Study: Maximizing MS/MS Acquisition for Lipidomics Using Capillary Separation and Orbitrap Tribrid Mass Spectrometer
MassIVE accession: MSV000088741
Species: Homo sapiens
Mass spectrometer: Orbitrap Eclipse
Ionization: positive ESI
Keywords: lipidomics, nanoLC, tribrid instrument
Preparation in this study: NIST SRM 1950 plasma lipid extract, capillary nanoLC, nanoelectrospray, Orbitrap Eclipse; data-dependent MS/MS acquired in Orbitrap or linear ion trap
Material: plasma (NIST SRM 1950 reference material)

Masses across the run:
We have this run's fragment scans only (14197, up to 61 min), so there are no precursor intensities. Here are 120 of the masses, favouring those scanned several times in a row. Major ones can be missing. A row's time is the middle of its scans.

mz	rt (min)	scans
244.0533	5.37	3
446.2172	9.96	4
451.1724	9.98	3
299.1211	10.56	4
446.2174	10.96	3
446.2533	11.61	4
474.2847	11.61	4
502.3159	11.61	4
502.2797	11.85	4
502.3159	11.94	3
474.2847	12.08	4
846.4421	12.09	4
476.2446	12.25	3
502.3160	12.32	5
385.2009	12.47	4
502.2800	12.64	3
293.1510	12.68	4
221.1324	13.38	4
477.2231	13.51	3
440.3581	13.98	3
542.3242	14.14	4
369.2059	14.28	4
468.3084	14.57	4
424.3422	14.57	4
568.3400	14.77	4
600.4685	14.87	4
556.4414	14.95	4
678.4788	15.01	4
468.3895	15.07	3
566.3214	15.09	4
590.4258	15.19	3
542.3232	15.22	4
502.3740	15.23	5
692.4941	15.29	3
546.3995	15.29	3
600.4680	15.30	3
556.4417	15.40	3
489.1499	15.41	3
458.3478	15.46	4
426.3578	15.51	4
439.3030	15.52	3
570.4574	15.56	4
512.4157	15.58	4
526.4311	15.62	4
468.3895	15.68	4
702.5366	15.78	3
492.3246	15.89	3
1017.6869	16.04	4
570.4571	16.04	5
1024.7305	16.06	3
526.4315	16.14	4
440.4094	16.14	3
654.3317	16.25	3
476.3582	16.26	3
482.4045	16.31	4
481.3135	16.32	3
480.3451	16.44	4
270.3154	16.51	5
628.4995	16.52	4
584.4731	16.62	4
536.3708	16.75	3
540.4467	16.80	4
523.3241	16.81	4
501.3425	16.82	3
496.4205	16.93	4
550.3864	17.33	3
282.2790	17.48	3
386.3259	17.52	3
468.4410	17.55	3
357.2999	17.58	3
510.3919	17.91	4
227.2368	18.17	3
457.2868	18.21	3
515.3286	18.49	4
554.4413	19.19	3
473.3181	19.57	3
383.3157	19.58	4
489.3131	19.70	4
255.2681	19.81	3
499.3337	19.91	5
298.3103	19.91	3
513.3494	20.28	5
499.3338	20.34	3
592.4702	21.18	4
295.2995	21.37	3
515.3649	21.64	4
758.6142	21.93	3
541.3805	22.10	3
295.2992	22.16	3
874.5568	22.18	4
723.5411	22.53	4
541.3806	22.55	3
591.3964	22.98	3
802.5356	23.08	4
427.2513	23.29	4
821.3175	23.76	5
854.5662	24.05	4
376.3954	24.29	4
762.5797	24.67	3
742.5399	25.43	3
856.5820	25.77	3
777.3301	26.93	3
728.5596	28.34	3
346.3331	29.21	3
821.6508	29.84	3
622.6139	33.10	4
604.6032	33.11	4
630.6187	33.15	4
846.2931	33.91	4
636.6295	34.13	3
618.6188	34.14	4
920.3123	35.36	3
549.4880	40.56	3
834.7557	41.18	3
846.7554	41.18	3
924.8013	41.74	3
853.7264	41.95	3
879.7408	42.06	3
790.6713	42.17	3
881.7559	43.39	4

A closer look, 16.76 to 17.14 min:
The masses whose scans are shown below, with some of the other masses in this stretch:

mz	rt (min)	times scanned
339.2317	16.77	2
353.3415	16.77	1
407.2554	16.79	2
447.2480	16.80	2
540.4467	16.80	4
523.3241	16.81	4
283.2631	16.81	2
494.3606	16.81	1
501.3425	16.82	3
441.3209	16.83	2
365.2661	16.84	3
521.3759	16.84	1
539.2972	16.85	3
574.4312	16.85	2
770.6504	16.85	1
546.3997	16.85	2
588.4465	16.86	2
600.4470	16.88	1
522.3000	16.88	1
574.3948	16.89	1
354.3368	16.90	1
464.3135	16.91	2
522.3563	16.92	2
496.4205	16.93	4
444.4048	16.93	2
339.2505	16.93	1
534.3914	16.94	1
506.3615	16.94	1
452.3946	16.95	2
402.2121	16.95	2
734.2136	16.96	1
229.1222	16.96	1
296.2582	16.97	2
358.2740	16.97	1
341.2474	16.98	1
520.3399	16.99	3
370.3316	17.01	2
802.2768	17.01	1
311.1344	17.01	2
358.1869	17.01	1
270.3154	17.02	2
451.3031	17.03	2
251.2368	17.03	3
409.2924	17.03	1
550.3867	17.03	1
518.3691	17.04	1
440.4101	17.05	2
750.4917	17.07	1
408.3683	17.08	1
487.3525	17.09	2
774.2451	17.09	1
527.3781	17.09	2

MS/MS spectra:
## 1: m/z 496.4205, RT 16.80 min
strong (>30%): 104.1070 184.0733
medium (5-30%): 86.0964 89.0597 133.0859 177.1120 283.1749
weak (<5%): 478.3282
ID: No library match. Formula: undetermined. Small ions: 133.0859 C6H13O3+, 104.1070 C5H14NO+, 89.0597 C4H9O2+, 86.0964 C5H12N+.

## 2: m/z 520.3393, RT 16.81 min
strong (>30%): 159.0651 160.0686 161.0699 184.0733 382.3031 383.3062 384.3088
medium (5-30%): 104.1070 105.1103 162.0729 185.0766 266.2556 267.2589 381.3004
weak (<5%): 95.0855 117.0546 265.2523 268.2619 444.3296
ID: [M+H]+ of LPC 18:2, C26H50NO7P (rule-based lipid annotation).

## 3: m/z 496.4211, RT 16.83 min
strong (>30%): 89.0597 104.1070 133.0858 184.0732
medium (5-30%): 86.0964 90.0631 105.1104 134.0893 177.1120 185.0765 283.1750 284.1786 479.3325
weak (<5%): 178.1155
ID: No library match. Formula: undetermined. Small ions: 133.0858 C6H13O3+, 104.1070 C5H14NO+, 89.0597 C4H9O2+, 86.0964 C5H12N+.

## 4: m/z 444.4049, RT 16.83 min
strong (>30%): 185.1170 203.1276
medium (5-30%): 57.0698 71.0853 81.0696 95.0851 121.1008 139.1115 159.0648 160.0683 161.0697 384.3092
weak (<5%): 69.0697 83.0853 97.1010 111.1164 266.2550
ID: C26H54NO4+; most likely C26H50O4 as [M+NH4]+. No structure assigned. Estimated probability 0.93. Class: Fatty Acyls.
Chance of each structure for C26H50O4 [M+NH4]+:
  bis (2ethylhexyl) sebacate, CCCCC(CC)COC(=O)CCCCCCCCC(=O)OCC(CC)CCCC 22%
  Dioctyl sebacate, CCCCCCCCOC(=O)CCCCCCCCC(=O)OCCCCCCCC 8%
  not listed 70%

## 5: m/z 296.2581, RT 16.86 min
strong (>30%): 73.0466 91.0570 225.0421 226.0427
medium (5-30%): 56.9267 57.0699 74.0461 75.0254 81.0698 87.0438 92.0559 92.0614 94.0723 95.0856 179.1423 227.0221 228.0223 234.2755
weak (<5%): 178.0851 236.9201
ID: Ion formula probably C18H34NO2+. This scan alone may not settle the call. Much of the strong signal is not assigned to this ion.

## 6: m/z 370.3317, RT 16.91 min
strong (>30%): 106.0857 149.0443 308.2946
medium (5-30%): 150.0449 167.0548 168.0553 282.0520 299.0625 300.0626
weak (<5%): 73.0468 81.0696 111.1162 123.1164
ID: A weak lead: FA 18:1 amide of 2-(2-aminoethoxy)ethanol, C22H43NO3, [M+H]+. Estimated probability 0.53.

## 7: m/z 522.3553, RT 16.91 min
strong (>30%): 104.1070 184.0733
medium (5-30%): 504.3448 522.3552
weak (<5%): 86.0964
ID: [M+H]+ of LPC 18:1, C26H52NO7P (rule-based lipid annotation). The chain is known only by its carbons and double bonds.

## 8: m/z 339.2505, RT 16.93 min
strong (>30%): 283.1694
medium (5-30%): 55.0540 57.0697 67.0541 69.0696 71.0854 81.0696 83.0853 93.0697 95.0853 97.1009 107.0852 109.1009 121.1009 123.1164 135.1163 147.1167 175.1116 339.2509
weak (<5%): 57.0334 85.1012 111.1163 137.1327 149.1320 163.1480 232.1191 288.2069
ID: Assigned product ions: 95.0853 C7H11+, 69.0696 C5H9+. Ion formula probably C20H35O4+. Estimated probability 0.71.

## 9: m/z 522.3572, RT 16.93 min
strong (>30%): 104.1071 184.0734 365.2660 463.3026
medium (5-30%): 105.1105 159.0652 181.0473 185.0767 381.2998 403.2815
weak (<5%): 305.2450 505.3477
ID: Fragments are those of a lysophosphatidylcholine. Mass fits LPC 18:1, C26H52NO7P, as [M+H]+. The chain is known only by its carbons and double bonds.

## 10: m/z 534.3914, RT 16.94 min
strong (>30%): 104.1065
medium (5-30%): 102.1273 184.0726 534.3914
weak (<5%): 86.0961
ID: Ion formula C28H57NO6P+; adduct and structure open. Estimated probability 0.99. Class: Glycerophospholipids.

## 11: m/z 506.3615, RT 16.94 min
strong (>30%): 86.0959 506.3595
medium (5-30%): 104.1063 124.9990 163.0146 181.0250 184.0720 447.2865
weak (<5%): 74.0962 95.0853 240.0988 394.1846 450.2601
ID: Assigned ions: 104.1063 C5H14NO+, 86.0959 C5H12N+. Ion formula C26H53NO6P+; adduct and structure open. Estimated probability 1.00. Class: Glycerophospholipids.

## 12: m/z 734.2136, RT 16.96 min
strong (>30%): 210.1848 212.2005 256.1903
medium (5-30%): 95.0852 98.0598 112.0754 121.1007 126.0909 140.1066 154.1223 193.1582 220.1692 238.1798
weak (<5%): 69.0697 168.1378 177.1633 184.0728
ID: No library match. Tentative formulas, best first: C30H40NO20+, score 0.87. Under C30H40NO20+: fragment formulas: 256.1903 C14H26NO3+, 238.1798 C14H24NO2+, 220.1692 C14H22NO+, 212.2005 C13H26NO+, 210.1848 C13H24NO+, 154.1223 C9H16NO+.

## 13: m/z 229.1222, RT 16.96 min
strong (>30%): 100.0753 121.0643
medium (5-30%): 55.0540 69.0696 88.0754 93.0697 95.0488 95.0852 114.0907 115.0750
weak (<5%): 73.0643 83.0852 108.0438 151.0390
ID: C15H17O2+; most likely C15H16O2 as [M+H]+. No structure assigned. Much of the strong signal is not assigned to this ion.

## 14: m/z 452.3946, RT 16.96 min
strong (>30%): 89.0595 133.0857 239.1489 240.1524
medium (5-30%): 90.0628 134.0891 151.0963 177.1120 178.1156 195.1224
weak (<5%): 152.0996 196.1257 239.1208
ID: [M+NH4]+ of C24H50O6; probably CCCCCCCCCCCCCCOCCOCCOCCOCCOCCO or a near isomer. Estimated probability 0.72. Class: Organooxygen compounds.

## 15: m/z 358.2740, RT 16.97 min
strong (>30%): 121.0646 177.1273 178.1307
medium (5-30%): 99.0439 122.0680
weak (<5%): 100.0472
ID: Tentatively 2,2`-Methylenebis(6-tert-butyl-p-cresol), Cc1cc(Cc2cc(C)cc(C(C)(C)C)c2O)c(O)c(C(C)(C)C)c1 (C23H32O2, [M+NH4]+). Estimated probability 0.52. Class: Benzene and substituted derivatives.
Chance of each structure for C23H32O2 [M+NH4]+:
  2,2`-Methylenebis(6-tert-butyl-p-cresol), Cc1cc(Cc2cc(C)cc(C(C)(C)C)c2O)c(O)c(C(C)(C)C)c1 52%
  Cc1cc(Cc2cc(C)c(O)c(C(C)(C)C)c2)cc(C(C)(C)C)c1O 6%
  Cc1cc(Cc2cc(C)c(O)cc2C(C)(C)C)c(C(C)(C)C)cc1O 6%
  Cc1cc(O)c(C(C)(C)C)cc1Cc1cc(C(C)(C)C)c(O)cc1C 4%
  Cc1cc(O)cc(C(C)(C)C)c1Cc1c(C)cc(O)cc1C(C)(C)C 3%
  not listed 29%

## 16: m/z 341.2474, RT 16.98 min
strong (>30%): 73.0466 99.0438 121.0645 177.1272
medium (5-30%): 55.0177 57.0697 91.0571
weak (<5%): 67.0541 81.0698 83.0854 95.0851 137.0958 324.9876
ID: Elutes with scan 15, and together they fit one molecule, C23H32O2, as [M+NH4]+ there and [M+H]+ here. The ion is then C23H33O2+.
Chance of each structure for C23H32O2 [M+H]+:
  2,2`-Methylenebis(6-tert-butyl-p-cresol), Cc1cc(Cc2cc(C)cc(C(C)(C)C)c2O)c(O)c(C(C)(C)C)c1 38%
  Cc1cc(O)c(C(C)(C)C)cc1Cc1cc(C(C)(C)C)c(O)cc1C 16%
  Cc1cc(Cc2cc(C)c(O)c(C(C)(C)C)c2)cc(C(C)(C)C)c1O 8%
  Cc1ccc(O)c(C(C)(C)C)c1Cc1c(C)ccc(O)c1C(C)(C)C 6%
  Cc1cc(Cc2cc(C)c(O)cc2C(C)(C)C)c(C(C)(C)C)cc1O 6%
  not listed 26%

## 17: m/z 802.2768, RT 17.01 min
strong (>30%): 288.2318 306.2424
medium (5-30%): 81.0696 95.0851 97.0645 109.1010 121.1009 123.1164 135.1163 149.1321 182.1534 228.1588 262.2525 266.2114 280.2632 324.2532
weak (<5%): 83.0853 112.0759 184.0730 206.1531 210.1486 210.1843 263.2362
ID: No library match. Formula: undetermined. Small ions: 149.1321 C11H17+, 135.1163 C10H15+, 121.1009 C9H13+, 95.0851 C7H11+, 81.0696 C6H9+.

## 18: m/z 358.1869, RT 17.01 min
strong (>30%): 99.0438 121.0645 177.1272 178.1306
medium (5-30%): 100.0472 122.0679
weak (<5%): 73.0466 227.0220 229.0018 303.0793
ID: C17H28NO7+; most likely C17H24O7 as [M+NH4]+. No structure assigned. Estimated probability 0.83.

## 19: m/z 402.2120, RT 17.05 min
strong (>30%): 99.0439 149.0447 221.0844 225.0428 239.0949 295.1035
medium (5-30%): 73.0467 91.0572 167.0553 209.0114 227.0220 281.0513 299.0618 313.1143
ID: Likely siloxane background ion. Estimated probability 0.95.

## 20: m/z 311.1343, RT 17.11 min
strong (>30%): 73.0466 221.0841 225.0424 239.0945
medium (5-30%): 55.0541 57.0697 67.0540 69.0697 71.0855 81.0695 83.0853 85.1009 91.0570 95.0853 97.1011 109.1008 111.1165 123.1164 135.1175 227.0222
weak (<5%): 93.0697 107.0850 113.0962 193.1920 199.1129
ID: Likely siloxane background ion. Estimated probability 0.95.

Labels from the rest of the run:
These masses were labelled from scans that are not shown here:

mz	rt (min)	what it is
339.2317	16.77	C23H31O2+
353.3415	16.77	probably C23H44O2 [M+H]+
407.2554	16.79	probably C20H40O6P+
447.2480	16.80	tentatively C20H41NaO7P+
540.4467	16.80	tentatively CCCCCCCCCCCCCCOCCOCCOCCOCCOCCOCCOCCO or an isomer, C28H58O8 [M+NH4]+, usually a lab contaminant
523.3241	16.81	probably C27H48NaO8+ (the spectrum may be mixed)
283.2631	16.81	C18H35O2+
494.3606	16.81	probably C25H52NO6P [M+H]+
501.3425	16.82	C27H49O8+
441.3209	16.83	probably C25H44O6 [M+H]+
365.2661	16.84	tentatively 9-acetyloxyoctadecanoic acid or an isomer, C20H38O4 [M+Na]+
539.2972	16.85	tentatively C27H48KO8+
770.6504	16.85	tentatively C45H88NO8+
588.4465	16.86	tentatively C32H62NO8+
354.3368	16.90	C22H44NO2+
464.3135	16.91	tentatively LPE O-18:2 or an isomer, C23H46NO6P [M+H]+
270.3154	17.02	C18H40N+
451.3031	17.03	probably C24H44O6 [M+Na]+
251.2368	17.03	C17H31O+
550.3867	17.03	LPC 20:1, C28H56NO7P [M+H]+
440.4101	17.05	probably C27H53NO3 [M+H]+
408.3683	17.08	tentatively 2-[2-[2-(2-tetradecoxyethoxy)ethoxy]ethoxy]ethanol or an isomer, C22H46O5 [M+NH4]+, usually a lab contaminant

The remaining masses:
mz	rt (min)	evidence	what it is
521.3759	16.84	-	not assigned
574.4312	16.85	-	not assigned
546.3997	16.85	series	likely a PEG-type polymer or detergent, in a series 44.026 Da apart in neutral mass
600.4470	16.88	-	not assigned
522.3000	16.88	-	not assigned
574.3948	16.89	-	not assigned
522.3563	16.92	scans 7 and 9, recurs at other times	LPC 18:1, C26H52NO7P [M+H]+ (perhaps background, or a peak's tail)
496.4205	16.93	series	likely a PEG-type polymer or detergent, in a series 44.026 Da apart in neutral mass
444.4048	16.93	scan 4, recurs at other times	probably C26H50O4 [M+NH4]+ (perhaps background, or a peak's tail)
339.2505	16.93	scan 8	tentatively C20H35O4+
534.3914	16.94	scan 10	C28H57NO6P+
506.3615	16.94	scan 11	C26H53NO6P+
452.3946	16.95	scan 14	likely CCCCCCCCCCCCCCOCCOCCOCCOCCOCCO or an isomer, C24H50O6 [M+NH4]+, usually a lab contaminant
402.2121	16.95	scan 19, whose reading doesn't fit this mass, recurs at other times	not assigned (perhaps background, or a peak's tail)
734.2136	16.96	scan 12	not assigned
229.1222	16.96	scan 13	probably C15H16O2 [M+H]+ (the spectrum may be mixed)
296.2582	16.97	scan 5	tentatively C18H34NO2+ (the spectrum may be mixed)
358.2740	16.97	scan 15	tentatively 2,2`-Methylenebis(6-tert-butyl-p-cresol), C23H32O2 [M+NH4]+, usually a lab contaminant
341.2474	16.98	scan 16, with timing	probably [M+H]+ of the molecule that gives 358.2740 (tentatively 2,2`-Methylenebis(6-tert-butyl-p-cresol)), usually a lab contaminant
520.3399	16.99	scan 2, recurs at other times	LPC 18:2, C26H50NO7P [M+H]+ (perhaps background, or a peak's tail)
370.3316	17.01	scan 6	tentatively FA 18:1 amide of 2-(2-aminoethoxy)ethanol, C22H43NO3 [M+H]+, usually a lab contaminant
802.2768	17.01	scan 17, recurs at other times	not assigned (perhaps background, or a peak's tail)
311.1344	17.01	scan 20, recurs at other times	probably a siloxane background ion (perhaps background, or a peak's tail)
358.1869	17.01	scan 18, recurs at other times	probably C17H24O7 [M+NH4]+ (perhaps background, or a peak's tail)
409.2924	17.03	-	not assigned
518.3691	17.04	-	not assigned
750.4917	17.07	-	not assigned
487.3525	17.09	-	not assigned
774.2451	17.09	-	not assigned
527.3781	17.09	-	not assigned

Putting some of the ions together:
- At 16.97 min, 2 masses probably come from one molecule, tentatively 2,2`-Methylenebis(6-tert-butyl-p-cresol) (C23H32O2), usually a lab contaminant: 358.2740 [M+NH4]+ and 341.2474 [M+H]+.